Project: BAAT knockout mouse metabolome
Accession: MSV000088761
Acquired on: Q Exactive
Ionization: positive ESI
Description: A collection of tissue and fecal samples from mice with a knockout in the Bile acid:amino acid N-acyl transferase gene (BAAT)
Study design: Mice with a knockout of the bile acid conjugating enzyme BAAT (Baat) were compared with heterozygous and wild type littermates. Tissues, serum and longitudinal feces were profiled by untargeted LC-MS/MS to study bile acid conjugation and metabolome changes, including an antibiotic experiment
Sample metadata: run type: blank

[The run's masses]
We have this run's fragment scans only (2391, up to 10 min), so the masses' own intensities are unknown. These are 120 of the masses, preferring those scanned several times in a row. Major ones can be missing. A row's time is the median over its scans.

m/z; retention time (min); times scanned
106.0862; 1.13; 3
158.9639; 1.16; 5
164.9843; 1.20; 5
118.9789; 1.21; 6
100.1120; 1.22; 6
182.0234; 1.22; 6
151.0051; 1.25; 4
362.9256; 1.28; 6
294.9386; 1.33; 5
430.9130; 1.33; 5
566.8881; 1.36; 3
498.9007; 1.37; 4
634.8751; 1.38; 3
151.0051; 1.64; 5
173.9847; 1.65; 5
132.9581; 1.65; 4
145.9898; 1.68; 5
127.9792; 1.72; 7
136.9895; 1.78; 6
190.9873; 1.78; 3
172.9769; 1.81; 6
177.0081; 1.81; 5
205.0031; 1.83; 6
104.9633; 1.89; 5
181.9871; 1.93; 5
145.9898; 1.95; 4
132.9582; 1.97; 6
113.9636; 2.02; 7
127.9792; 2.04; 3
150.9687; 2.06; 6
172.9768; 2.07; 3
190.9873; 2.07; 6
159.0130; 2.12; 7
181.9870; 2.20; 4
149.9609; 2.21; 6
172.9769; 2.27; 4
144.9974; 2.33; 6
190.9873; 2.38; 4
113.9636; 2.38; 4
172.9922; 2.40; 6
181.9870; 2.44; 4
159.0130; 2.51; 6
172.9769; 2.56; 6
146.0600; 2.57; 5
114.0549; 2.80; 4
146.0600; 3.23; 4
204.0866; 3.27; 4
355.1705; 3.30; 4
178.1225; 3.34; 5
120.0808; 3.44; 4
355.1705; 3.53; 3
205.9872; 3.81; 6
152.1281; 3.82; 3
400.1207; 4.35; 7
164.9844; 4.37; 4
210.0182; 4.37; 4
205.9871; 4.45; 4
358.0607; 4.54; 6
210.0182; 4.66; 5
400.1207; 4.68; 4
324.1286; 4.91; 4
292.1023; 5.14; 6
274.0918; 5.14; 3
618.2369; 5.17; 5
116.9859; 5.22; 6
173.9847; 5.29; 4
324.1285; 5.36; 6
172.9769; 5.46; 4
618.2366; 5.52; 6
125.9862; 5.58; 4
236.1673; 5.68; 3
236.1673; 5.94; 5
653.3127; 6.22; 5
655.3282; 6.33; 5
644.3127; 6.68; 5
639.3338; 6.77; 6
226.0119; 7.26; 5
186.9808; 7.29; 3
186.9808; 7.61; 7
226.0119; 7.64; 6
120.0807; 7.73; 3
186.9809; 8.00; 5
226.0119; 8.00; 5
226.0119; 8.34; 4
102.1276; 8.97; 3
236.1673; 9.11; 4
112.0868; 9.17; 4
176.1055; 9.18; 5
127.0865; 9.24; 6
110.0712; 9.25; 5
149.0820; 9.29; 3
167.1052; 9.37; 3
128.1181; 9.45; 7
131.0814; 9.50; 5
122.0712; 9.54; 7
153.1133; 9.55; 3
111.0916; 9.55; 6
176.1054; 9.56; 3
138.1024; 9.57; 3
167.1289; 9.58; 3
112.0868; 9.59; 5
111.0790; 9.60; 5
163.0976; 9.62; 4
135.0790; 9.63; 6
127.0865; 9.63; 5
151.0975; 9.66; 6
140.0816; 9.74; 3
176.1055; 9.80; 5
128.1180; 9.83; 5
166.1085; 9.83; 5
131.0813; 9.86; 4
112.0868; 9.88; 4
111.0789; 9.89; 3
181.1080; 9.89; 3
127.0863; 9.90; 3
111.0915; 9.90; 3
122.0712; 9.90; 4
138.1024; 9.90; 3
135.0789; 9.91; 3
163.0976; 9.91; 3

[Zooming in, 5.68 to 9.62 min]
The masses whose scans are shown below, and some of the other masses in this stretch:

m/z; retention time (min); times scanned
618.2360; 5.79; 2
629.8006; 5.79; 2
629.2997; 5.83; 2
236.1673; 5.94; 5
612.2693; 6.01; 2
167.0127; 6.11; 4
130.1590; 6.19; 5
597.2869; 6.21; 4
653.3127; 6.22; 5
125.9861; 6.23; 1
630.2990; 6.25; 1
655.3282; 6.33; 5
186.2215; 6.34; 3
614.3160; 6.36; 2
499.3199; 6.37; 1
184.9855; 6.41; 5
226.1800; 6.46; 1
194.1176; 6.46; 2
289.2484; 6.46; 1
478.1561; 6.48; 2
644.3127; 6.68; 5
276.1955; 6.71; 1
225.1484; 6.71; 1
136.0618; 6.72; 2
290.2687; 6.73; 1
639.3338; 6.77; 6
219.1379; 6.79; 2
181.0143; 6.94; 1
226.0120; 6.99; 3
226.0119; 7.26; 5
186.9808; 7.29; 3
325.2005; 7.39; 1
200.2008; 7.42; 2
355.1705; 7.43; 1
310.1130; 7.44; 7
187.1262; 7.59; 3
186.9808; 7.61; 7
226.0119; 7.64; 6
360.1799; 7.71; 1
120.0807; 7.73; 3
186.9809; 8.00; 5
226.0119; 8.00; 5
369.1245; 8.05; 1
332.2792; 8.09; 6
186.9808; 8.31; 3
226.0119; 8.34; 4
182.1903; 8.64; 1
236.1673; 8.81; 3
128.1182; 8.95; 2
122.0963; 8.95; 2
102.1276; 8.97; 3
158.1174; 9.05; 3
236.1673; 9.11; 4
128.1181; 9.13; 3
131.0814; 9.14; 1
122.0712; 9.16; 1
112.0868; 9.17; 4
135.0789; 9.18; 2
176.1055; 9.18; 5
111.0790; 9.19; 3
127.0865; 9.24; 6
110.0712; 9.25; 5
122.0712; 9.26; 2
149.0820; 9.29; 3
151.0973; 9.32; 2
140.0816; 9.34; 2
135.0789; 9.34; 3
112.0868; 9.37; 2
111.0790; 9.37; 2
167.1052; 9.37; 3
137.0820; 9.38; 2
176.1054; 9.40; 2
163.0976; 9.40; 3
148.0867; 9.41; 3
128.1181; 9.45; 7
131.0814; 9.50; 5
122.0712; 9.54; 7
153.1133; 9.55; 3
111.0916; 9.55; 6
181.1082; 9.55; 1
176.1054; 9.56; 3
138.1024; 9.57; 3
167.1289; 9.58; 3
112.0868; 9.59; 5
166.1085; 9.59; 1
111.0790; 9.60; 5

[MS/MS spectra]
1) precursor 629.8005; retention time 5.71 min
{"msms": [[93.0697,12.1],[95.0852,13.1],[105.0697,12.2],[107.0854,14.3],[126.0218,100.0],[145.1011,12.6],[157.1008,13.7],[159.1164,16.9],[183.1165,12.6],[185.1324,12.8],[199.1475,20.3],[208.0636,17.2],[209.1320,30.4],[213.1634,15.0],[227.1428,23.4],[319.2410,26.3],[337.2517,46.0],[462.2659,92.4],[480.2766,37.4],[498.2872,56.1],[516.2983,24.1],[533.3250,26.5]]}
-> Fragments with one fitting formula: 159.1164 C12H15+, 157.1008 C12H13+, 145.1011 C11H13+, 107.0854 C8H11+, 105.0697 C8H9+, 95.0852 C7H11+, 93.0697 C7H9+. No formula scored well. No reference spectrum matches.

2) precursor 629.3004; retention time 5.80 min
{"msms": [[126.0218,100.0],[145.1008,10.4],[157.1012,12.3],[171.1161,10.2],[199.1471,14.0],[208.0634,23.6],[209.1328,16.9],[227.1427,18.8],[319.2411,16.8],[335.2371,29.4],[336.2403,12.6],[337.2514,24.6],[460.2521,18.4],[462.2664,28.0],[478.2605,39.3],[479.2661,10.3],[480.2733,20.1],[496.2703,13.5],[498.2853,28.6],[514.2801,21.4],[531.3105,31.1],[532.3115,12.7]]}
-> Fragments with one fitting formula: 171.1161 C13H15+, 157.1012 C12H13+, 145.1008 C11H13+. No formula scored well. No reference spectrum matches.

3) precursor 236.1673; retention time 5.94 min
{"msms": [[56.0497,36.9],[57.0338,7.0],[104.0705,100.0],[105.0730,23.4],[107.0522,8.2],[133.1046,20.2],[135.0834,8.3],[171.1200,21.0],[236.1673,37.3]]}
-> Formula candidates: C11H26NO2S+ 0.76. Top candidate: [M+H]+ of C11H25NO2S. Assuming C11H26NO2S+: fragment formulas: 171.1200 C10H19S+, 135.0834 C6H15OS+, 133.1046 C7H17S+, 107.0522 C4H11OS+, 104.0705 C4H10NO2+, 57.0338 C3H5O+, 56.0497 C3H6N+. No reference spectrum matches.

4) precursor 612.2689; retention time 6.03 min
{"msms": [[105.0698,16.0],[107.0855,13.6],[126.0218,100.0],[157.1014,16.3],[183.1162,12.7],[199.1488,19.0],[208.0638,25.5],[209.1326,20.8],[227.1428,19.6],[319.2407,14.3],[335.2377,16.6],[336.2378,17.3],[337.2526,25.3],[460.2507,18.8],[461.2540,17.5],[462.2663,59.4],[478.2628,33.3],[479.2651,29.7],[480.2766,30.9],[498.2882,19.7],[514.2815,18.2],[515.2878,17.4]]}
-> C26H47N2O10S2+; most likely C26H43NO10S2 as [M+NH4]+. No structure assigned. What was isolated is the M+1 isotope of that ion.

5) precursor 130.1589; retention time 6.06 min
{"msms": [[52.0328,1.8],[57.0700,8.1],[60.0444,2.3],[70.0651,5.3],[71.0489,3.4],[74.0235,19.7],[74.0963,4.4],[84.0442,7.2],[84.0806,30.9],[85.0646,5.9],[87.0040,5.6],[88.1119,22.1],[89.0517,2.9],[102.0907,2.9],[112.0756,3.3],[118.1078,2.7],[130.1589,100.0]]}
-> Composition C8H20N+; not identified further. May be an in-source fragment.

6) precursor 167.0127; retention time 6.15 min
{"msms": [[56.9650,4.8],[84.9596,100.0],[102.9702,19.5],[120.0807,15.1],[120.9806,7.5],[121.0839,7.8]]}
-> Likely calcium adduct ion: CaC5H7N2O2+.

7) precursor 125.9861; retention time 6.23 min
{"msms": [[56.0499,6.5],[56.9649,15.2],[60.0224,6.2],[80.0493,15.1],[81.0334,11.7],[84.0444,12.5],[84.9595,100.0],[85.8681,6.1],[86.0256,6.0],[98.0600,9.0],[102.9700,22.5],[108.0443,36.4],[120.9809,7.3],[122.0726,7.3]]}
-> Likely calcium adduct ion: CaC3H4NO2+.

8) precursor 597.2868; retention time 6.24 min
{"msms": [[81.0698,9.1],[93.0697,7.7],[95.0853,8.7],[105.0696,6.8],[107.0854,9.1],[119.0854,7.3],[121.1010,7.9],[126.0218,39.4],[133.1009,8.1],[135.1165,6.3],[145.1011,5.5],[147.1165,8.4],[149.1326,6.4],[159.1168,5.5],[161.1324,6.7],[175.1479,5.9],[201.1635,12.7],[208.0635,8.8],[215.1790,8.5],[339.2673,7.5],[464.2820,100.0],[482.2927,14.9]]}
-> Composition C26H49N2O9S2+; not identified further.

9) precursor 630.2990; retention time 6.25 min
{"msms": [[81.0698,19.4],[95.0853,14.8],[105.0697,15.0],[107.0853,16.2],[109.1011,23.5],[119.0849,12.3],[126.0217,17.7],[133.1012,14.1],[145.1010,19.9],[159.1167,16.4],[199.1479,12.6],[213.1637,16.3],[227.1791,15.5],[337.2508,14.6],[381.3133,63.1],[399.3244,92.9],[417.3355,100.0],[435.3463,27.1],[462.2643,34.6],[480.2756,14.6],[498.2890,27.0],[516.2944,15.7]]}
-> Fragments with one fitting formula: 159.1167 C12H15+, 145.1010 C11H13+, 133.1012 C10H13+, 119.0849 C9H11+, 109.1011 C8H13+, 107.0853 C8H11+, 105.0697 C8H9+, 95.0853 C7H11+, 81.0698 C6H9+. No formula scored well. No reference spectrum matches.

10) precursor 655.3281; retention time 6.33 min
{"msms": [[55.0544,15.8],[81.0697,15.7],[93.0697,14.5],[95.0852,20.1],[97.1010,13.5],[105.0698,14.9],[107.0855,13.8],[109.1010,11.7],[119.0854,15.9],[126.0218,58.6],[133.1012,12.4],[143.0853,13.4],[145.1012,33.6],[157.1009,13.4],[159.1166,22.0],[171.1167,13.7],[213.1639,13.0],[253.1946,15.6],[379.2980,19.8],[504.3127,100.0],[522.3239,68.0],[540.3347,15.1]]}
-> Fragments with one fitting formula: 171.1167 C13H15+, 159.1166 C12H15+, 157.1009 C12H13+, 145.1012 C11H13+, 143.0853 C11H11+, 133.1012 C10H13+, 119.0854 C9H11+, 109.1010 C8H13+, 107.0855 C8H11+, 105.0698 C8H9+, 97.1010 C7H13+, 95.0852 C7H11+, 93.0697 C7H9+, 81.0697 C6H9+, 55.0544 C4H7+. No formula scored well. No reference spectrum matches.

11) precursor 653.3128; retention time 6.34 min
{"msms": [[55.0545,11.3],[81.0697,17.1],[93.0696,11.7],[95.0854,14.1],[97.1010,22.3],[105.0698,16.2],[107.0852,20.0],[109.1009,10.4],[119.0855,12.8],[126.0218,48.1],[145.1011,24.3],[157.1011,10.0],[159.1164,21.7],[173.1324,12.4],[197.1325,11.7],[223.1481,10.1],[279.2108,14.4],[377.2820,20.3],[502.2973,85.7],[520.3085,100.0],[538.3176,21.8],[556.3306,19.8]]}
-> Fragments with one fitting formula: 173.1324 C13H17+, 159.1164 C12H15+, 157.1011 C12H13+, 145.1011 C11H13+, 119.0855 C9H11+, 109.1009 C8H13+, 107.0852 C8H11+, 105.0698 C8H9+, 97.1010 C7H13+, 95.0854 C7H11+, 93.0696 C7H9+, 81.0697 C6H9+, 55.0545 C4H7+. No formula scored well. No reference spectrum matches.

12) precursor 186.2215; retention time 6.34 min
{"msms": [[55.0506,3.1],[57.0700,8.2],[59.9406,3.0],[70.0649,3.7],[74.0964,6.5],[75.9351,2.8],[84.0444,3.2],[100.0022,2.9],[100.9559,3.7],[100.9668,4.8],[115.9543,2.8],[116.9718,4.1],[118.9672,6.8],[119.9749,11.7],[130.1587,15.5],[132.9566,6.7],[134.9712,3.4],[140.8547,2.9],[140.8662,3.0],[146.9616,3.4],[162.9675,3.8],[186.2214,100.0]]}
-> Composition C12H28N+; not identified further.

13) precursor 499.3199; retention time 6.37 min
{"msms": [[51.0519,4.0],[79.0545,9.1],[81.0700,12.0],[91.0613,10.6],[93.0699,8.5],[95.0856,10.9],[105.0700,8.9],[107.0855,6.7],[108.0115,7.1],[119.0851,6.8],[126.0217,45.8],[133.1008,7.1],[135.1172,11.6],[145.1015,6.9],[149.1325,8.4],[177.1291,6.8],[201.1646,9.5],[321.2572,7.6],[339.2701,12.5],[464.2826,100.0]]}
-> Best ion formula, uncertain: C26H47N2O5S+.
Chance of each structure: CC(CCC(=O)NCCS(=O)(=O)O)C1CCC2C3CC=C4CC(O)CCC4(C)C3CCC12C as [M+NH4]+ 0.09; CC(CCC(=O)NCCS(=O)(=O)O)C1CCC2C3C(O)CC4CC=CCC4(C)C3CCC12C as [M+NH4]+ (in silico) 0.03; CC(CCC(=O)NCCS(=O)(=O)O)C1CCC2C3C(O)CC4CC(N)CCC4(C)C3CCC12C as [M+H]+ 0.03; something else 0.85
Peaks: 464.2826: C26H42NO4S+ loss of H2O + NH3; 149.1325: C11H17+; 145.1015: C11H13+; 135.1172: C10H15+; 133.1008: C10H13+; 126.0217: C2H8NO3S+; 119.0851: C9H11+; 108.0115: C2H6NO2S+; 107.0855: C8H11+; 105.0700: C8H9+; 95.0856: C7H11+; 93.0699: C7H9+; 81.0700: C6H9+; 79.0545: C6H7+

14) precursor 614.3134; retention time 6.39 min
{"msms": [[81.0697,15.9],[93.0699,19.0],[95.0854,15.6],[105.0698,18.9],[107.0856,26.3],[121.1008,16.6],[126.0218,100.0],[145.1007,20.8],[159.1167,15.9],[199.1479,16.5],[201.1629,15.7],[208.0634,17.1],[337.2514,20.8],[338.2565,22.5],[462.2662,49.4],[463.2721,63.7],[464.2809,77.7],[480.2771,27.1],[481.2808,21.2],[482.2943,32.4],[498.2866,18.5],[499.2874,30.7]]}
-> Best ion formula, uncertain: C26H52N3O9S2+. Another ion of the same compound would help confirm this.
Peaks: 499.2874: C22H47N2O6S2+; 463.2721: C23H43O7S+; 338.2565: C19H34N2O3+•; 208.0634: C7H14NO4S+; 201.1629: C15H21+; 199.1479: C15H19+; 159.1167: C12H15+; 145.1007: C11H13+; 126.0218: C2H8NO3S+; 121.1008: C9H13+; 107.0856: C8H11+; 105.0698: C8H9+; 95.0854: C7H11+; 93.0699: C7H9+; 81.0697: C6H9+

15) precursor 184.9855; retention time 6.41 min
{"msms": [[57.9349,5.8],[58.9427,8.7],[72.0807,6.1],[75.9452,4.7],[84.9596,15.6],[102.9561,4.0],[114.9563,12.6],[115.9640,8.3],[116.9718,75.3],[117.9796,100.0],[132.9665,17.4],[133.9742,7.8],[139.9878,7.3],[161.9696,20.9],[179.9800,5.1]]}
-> Likely inorganic or metal-containing ion.

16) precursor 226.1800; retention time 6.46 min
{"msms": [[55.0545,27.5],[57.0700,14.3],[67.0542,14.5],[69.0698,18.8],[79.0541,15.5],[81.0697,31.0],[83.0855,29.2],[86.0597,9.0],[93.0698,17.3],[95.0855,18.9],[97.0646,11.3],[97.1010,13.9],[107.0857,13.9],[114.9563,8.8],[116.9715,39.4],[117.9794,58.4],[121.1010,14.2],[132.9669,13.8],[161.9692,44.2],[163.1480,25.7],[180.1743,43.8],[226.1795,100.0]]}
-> Best ion formula, uncertain: C13H24NO2+.
Chance of each structure for C13H25NO3 [M+H-H2O]+: 13-amino-13-oxotridecanoic acid, NC(=O)CCCCCCCCCCCC(=O)O (in silico) 0.11; something else 0.89
Peaks: 226.1795: C13H24NO2+ precursor; 180.1743: C12H22N+ loss of CH2O2; 163.1480: C12H19+ loss of CH5NO2; 121.1010: C9H13+; 107.0857: C8H11+; 97.1010: C7H13+; 97.0646: C6H9O+; 95.0855: C7H11+; 93.0698: C7H9+; 86.0597: C4H8NO+; 83.0855: C6H11+; 81.0697: C6H9+; 79.0541: C6H7+; 69.0698: C5H9+; 67.0542: C5H7+; 57.0700: C4H9+; 55.0545: C4H7+

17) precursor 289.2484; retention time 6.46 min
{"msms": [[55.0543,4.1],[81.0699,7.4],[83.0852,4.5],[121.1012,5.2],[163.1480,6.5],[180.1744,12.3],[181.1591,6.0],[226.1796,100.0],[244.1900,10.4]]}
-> Best ion formula, uncertain: C15H33N2O3+.
Peaks: 244.1900: C13H26NO3+ loss of C2H7N; 226.1796: C13H24NO2+; 181.1591: C12H21O+; 180.1744: C12H22N+; 163.1480: C12H19+; 121.1012: C9H13+; 83.0852: C6H11+; 81.0699: C6H9+; 55.0543: C4H7+

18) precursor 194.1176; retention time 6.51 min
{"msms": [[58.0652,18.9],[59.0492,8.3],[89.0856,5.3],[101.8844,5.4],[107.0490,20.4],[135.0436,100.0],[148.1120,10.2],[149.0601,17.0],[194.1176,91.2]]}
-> Tentatively (4-carboxyphenyl)methyl-trimethylazanium, C[N+](C)(C)Cc1ccc(C(=O)O)cc1 (C11H16NO2, [M]+).
Chance of each structure for C11H16NO2 [M]+: (4-carboxyphenyl)methyl-trimethylazanium, C[N+](C)(C)Cc1ccc(C(=O)O)cc1 0.55; (3-carboxyphenyl)methyl-trimethylazanium, C[N+](C)(C)Cc1cccc(C(=O)O)c1 0.06; something else 0.39
Peaks: 194.1176: C11H16NO2+ precursor; 149.0601: C9H9O2+ loss of C2H7N; 148.1120: C10H14N+ loss of CH2O2; 135.0436: C8H7O2+ loss of C3H9N; 107.0490: C7H7O+ loss of C4H9NO; 59.0492: C3H7O+; 58.0652: C3H8N+

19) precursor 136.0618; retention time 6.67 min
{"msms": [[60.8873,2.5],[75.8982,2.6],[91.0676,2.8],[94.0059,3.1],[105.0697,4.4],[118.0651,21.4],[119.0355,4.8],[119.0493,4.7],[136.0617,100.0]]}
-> Best ion formula, uncertain: C5H6N5+.

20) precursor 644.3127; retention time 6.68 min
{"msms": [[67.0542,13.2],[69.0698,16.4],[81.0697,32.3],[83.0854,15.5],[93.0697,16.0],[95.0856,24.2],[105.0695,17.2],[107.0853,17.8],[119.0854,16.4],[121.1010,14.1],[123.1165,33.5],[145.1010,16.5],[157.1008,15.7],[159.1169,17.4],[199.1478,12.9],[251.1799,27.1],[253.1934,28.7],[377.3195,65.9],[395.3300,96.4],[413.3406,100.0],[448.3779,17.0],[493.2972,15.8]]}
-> Fragments with one fitting formula: 159.1169 C12H15+, 157.1008 C12H13+, 145.1010 C11H13+, 123.1165 C9H15+, 121.1010 C9H13+, 119.0854 C9H11+, 107.0853 C8H11+, 105.0695 C8H9+, 95.0856 C7H11+, 93.0697 C7H9+, 83.0854 C6H11+, 81.0697 C6H9+, 69.0698 C5H9+, 67.0542 C5H7+. Formula candidates: C38H47NO6P+ 0.15. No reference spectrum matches.

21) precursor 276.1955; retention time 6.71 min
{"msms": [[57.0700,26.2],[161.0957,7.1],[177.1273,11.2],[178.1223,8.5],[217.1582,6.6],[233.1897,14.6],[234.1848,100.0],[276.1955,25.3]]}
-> Composition C17H26NO2+; not identified further.
Peaks: 276.1955: C17H26NO2+ precursor; 234.1848: C15H24NO+ loss of C2H2O; 233.1897: C16H25O+ loss of HNCO; 217.1582: C15H21O+ loss of C2H5NO; 178.1223: C11H16NO+ loss of C6H10O; 177.1273: C12H17O+ loss of C5H9NO; 161.0957: C11H13O+; 57.0700: C4H9+

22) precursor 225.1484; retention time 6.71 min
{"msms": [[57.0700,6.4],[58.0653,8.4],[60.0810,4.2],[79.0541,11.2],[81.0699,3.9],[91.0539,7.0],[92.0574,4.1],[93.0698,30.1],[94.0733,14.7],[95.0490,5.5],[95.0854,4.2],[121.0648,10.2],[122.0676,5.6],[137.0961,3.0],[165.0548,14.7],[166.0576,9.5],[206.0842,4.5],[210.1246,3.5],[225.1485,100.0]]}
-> Composition C13H21O3+; not identified further.
Peaks: 225.1485: C13H21O3+ precursor; 210.1246: C12H18O3+•; 137.0961: C9H13O+ loss of C4H8O2; 121.0648: C8H9O+; 95.0854: C7H11+; 95.0490: C6H7O+; 93.0698: C7H9+; 91.0539: C7H7+; 81.0699: C6H9+; 79.0541: C6H7+; 57.0700: C4H9+

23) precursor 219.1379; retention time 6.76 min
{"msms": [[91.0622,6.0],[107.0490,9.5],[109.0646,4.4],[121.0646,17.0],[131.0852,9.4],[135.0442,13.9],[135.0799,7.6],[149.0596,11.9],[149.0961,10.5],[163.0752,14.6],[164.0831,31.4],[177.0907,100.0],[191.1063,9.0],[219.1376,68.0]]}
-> Composition C14H19O2+; not identified further.
Chance of each structure for C14H18O2 [M+H]+: 2,2,7,7-tetramethyl-3,6-dihydrofuro[3,2-g][1]benzofuran, CC1(C)Cc2ccc3c(c2O1)OC(C)(C)C3 0.12; 3,8-dimethyl-2,3,4,7,8,9-hexahydropyrano[2,3-g]chromene, CC1COc2cc3c(cc2C1)OCC(C)C3 0.05; 2,2-dimethyl-7-(2-methylprop-2-enoxy)-3H-1-benzofuran, C=C(C)COc1cccc2c1OC(C)(C)C2 0.04; something else 0.79
Peaks: 219.1376: C14H19O2+ precursor; 191.1063: C12H15O2+ loss of C2H4; 177.0907: C11H13O2+ loss of C3H6; 164.0831: C10H12O2+•; 163.0752: C10H11O2+ loss of C4H8; 149.0961: C10H13O+ loss of C4H6O; 149.0596: C9H9O2+ loss of C5H10; 135.0799: C9H11O+ loss of C5H8O; 135.0442: C8H7O2+ loss of C6H12; 131.0852: C10H11+ loss of C4H8O2; 121.0646: C8H9O+ loss of C6H10O; 109.0646: C7H9O+; 107.0490: C7H7O+

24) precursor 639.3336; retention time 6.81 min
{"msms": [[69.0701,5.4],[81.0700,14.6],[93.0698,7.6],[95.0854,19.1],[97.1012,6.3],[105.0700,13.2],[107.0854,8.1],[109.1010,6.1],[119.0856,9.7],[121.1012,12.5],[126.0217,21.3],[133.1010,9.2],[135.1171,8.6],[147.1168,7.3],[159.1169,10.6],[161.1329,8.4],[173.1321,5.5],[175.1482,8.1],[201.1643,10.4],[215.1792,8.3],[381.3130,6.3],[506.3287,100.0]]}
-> Best ion formula, uncertain: C29H53NO12P+. What was isolated is the M+1 isotope of that ion.

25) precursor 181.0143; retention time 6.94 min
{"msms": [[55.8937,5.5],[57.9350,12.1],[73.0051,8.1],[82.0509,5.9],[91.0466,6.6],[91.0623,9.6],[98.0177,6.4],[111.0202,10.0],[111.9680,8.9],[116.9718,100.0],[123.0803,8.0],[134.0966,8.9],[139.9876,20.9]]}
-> Likely inorganic or metal-containing ion.

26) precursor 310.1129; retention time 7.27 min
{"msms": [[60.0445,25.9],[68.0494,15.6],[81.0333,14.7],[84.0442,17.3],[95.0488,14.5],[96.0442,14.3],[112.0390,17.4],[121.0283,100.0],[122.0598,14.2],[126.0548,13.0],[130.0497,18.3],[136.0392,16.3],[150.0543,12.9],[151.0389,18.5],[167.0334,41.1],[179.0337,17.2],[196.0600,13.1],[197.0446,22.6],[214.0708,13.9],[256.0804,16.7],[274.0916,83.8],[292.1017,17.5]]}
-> Likely N-acetylneuraminate, CC(=O)NC1C(O)CC(O)(C(=O)O)OC1C(O)C(O)CO or a close isomer (C11H19NO9, [M+H]+). Likely class: Organooxygen compounds.
Chance of each structure for C11H19NO9 [M+H]+: N-acetylneuraminate, CC(=O)NC1C(O)CC(O)(C(=O)O)OC1C(O)C(O)CO 0.34; Aceneuramic acid, CC(=O)NC(C(O)CC(=O)C(=O)O)C(O)C(O)C(O)CO 0.06; something else 0.60
Peaks: 292.1017: C11H18NO8+ loss of H2O; 274.0916: C11H16NO7+ loss of 2 H2O; 256.0804: C11H14NO6+ loss of 3 H2O; 214.0708: C9H12NO5+; 197.0446: C9H9O5+; 196.0600: C9H10NO4+; 179.0337: C9H7O4+; 167.0334: C8H7O4+; 151.0389: C8H7O3+; 150.0543: C8H8NO2+; 136.0392: C7H6NO2+; 130.0497: C5H8NO3+; 126.0548: C6H8NO2+; 122.0598: C7H8NO+; 121.0283: C7H5O2+; 112.0390: C5H6NO2+; 96.0442: C5H6NO+; 95.0488: C6H7O+; 84.0442: C4H6NO+; 81.0333: C5H5O+; 68.0494: C4H6N+; 60.0445: C2H6NO+

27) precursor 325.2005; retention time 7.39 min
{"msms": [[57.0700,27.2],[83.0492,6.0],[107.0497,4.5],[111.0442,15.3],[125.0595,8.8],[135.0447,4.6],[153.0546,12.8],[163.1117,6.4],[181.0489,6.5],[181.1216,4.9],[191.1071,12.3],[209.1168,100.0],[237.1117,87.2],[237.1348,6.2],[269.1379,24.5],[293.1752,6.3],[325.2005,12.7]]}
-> Best ion formula, uncertain: C18H29O5+.
Peaks: 325.2005: C18H29O5+ precursor; 293.1752: C17H25O4+ loss of CH4O; 269.1379: C14H21O5+ loss of C4H8; 237.1117: C13H17O4+ loss of C5H12O; 209.1168: C12H17O3+; 191.1071: C12H15O2+; 181.1216: C11H17O2+; 181.0489: C9H9O4+; 163.1117: C11H15O+; 153.0546: C8H9O3+; 135.0447: C8H7O2+; 125.0595: C7H9O2+; 111.0442: C6H7O2+; 107.0497: C7H7O+; 83.0492: C5H7O+; 57.0700: C4H9+

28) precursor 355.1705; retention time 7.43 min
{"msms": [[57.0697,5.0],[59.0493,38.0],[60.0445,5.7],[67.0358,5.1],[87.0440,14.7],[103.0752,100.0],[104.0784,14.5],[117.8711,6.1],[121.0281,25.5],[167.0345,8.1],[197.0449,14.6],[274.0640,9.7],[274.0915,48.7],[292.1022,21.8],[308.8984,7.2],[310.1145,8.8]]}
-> Fragments with one fitting formula: 103.0752 C5H11O2+, 87.0440 C4H7O2+, 60.0445 C2H6NO+, 59.0493 C3H7O+. No formula scored well. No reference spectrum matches.

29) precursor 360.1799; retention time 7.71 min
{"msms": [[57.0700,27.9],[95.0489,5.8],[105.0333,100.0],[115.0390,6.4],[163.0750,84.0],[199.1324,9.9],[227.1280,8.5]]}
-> Best ion formula, uncertain: C20H26NO5+. Likely class: Benzene and substituted derivatives.
Peaks: 227.1280: C12H19O4+; 199.1324: C11H19O3+; 163.0750: C10H11O2+; 115.0390: C5H7O3+; 105.0333: C7H5O+; 95.0489: C6H7O+; 57.0700: C4H9+

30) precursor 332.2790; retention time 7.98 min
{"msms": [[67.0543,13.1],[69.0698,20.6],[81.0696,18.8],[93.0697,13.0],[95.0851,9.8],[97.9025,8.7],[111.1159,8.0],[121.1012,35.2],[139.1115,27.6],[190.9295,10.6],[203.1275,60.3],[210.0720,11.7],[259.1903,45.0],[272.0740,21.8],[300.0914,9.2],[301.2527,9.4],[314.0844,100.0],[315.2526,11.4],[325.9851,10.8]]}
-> Composition C18H38NO4+; not identified further.
Peaks: 315.2526: C18H35O4+ loss of NH3; 259.1903: C14H27O4+ loss of C4H11N; 203.1275: C10H19O4+; 139.1115: C9H15O+; 121.1012: C9H13+; 111.1159: C8H15+; 95.0851: C7H11+; 93.0697: C7H9+; 81.0696: C6H9+; 69.0698: C5H9+; 67.0543: C5H7+

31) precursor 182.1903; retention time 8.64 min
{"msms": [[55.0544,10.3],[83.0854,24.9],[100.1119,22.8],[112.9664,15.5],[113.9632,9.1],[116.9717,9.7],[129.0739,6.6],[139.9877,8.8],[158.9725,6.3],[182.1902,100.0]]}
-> Composition C12H24N+; not identified further. Likely class: Organonitrogen compounds.
Peaks: 182.1902: C12H24N+ precursor; 100.1119: C6H14N+ loss of C6H10; 83.0854: C6H11+ loss of C6H13N; 55.0544: C4H7+

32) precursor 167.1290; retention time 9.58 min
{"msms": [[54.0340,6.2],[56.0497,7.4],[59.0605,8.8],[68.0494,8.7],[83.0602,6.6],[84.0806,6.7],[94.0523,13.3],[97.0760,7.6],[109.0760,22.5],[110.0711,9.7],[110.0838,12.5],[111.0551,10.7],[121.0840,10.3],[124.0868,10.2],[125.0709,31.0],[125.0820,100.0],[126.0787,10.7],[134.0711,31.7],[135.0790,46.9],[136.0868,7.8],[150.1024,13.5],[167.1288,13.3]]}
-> C8H15N4+; most likely C8H14N4 as [M+H]+. No structure assigned.
Peaks: 167.1288: C8H15N4+ precursor; 150.1024: C8H12N3+ loss of NH3; 136.0868: C7H10N3+ loss of CH5N; 135.0790: C7H9N3+•; 125.0820: C5H9N4+ loss of C3H6; 124.0868: C6H10N3+ loss of C2H5N; 110.0711: C5H8N3+ loss of C3H7N; 109.0760: C6H9N2+ loss of C2H6N2; 97.0760: C5H9N2+ loss of C3H6N2; 94.0523: C5H6N2+•; 84.0806: C5H10N+ loss of C3H5N3; 83.0602: C4H7N2+ loss of C4H8N2; 68.0494: C4H6N+ loss of C4H9N3; 59.0605: C2H7N2+; 56.0497: C3H6N+; 54.0340: C3H4N+

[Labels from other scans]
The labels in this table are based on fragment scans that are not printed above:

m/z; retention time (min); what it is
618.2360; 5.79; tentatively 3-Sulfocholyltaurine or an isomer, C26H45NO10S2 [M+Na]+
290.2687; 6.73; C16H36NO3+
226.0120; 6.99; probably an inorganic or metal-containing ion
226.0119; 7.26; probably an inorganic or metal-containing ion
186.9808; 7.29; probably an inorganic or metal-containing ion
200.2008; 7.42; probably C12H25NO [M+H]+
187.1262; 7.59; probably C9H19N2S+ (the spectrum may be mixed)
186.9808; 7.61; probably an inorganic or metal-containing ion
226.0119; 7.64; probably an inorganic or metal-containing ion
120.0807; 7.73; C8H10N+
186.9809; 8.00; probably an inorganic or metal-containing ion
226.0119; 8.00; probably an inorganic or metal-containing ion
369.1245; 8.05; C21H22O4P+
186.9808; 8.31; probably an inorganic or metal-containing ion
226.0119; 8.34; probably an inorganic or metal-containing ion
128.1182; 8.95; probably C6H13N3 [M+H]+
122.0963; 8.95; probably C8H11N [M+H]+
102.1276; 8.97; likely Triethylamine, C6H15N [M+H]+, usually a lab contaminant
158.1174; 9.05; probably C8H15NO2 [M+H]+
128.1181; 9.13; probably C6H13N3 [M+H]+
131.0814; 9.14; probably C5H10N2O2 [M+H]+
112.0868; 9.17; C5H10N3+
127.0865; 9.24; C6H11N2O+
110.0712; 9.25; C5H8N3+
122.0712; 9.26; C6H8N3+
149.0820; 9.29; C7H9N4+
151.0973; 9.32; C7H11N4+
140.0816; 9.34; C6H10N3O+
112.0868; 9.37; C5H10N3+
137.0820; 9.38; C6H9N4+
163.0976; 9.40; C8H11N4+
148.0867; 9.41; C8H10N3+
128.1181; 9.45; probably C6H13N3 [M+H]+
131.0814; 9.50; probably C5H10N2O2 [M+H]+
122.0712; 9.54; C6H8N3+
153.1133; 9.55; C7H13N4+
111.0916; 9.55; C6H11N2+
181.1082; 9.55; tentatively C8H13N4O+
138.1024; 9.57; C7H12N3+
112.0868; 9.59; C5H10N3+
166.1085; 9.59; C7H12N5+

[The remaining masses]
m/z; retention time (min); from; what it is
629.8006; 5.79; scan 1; unassigned
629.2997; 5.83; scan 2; unassigned
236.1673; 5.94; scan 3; unassigned
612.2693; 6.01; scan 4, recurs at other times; perhaps an isotope peak of C26H47N2O10S2+ (perhaps background, or a peak's tail)
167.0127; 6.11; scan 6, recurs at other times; probably a calcium adduct ion (perhaps background, or a peak's tail)
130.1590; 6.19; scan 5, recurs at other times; probably C8H20N+ (perhaps background, or a peak's tail)
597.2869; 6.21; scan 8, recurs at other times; probably C26H49N2O9S2+ (perhaps background, or a peak's tail)
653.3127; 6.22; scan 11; unassigned
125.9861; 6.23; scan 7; probably a calcium adduct ion
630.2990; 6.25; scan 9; unassigned
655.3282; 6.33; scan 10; unassigned
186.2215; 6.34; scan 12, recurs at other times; probably C12H28N+ (perhaps background, or a peak's tail)
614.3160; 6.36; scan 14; tentatively C26H52N3O9S2+
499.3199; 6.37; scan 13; tentatively C26H47N2O5S+
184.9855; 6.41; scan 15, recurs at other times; probably an inorganic or metal-containing ion (perhaps background, or a peak's tail)
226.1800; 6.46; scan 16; tentatively C13H24NO2+
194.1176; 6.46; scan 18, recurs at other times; tentatively (4-carboxyphenyl)methyl-trimethylazanium, C11H16NO2 [M]+, usually a lab contaminant (perhaps background, or a peak's tail)
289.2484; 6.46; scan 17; tentatively C15H33N2O3+
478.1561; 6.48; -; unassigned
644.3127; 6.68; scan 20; unassigned
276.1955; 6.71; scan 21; C17H26NO2+
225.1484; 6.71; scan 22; C13H21O3+
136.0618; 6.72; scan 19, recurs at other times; tentatively C5H6N5+ (perhaps background, or a peak's tail)
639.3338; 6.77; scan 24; perhaps an isotope peak of C29H53NO12P+
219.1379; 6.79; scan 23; C14H19O2+
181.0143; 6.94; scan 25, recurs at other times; probably an inorganic or metal-containing ion (perhaps background, or a peak's tail)
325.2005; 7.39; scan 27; tentatively C18H29O5+
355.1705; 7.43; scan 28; unassigned
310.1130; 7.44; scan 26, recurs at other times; likely N-acetylneuraminate or an isomer, C11H19NO9 [M+H]+ (perhaps background, or a peak's tail)
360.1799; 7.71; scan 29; tentatively C20H26NO5+
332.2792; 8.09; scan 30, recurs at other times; C18H38NO4+ (perhaps background, or a peak's tail)
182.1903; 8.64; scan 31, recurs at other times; C12H24N+ (perhaps background, or a peak's tail)
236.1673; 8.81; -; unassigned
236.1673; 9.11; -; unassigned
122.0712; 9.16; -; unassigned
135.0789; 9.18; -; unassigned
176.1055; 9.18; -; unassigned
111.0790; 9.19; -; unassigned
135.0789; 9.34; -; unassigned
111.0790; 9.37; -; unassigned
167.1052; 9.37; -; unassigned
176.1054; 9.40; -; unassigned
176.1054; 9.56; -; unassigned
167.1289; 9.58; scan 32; probably C8H14N4 [M+H]+
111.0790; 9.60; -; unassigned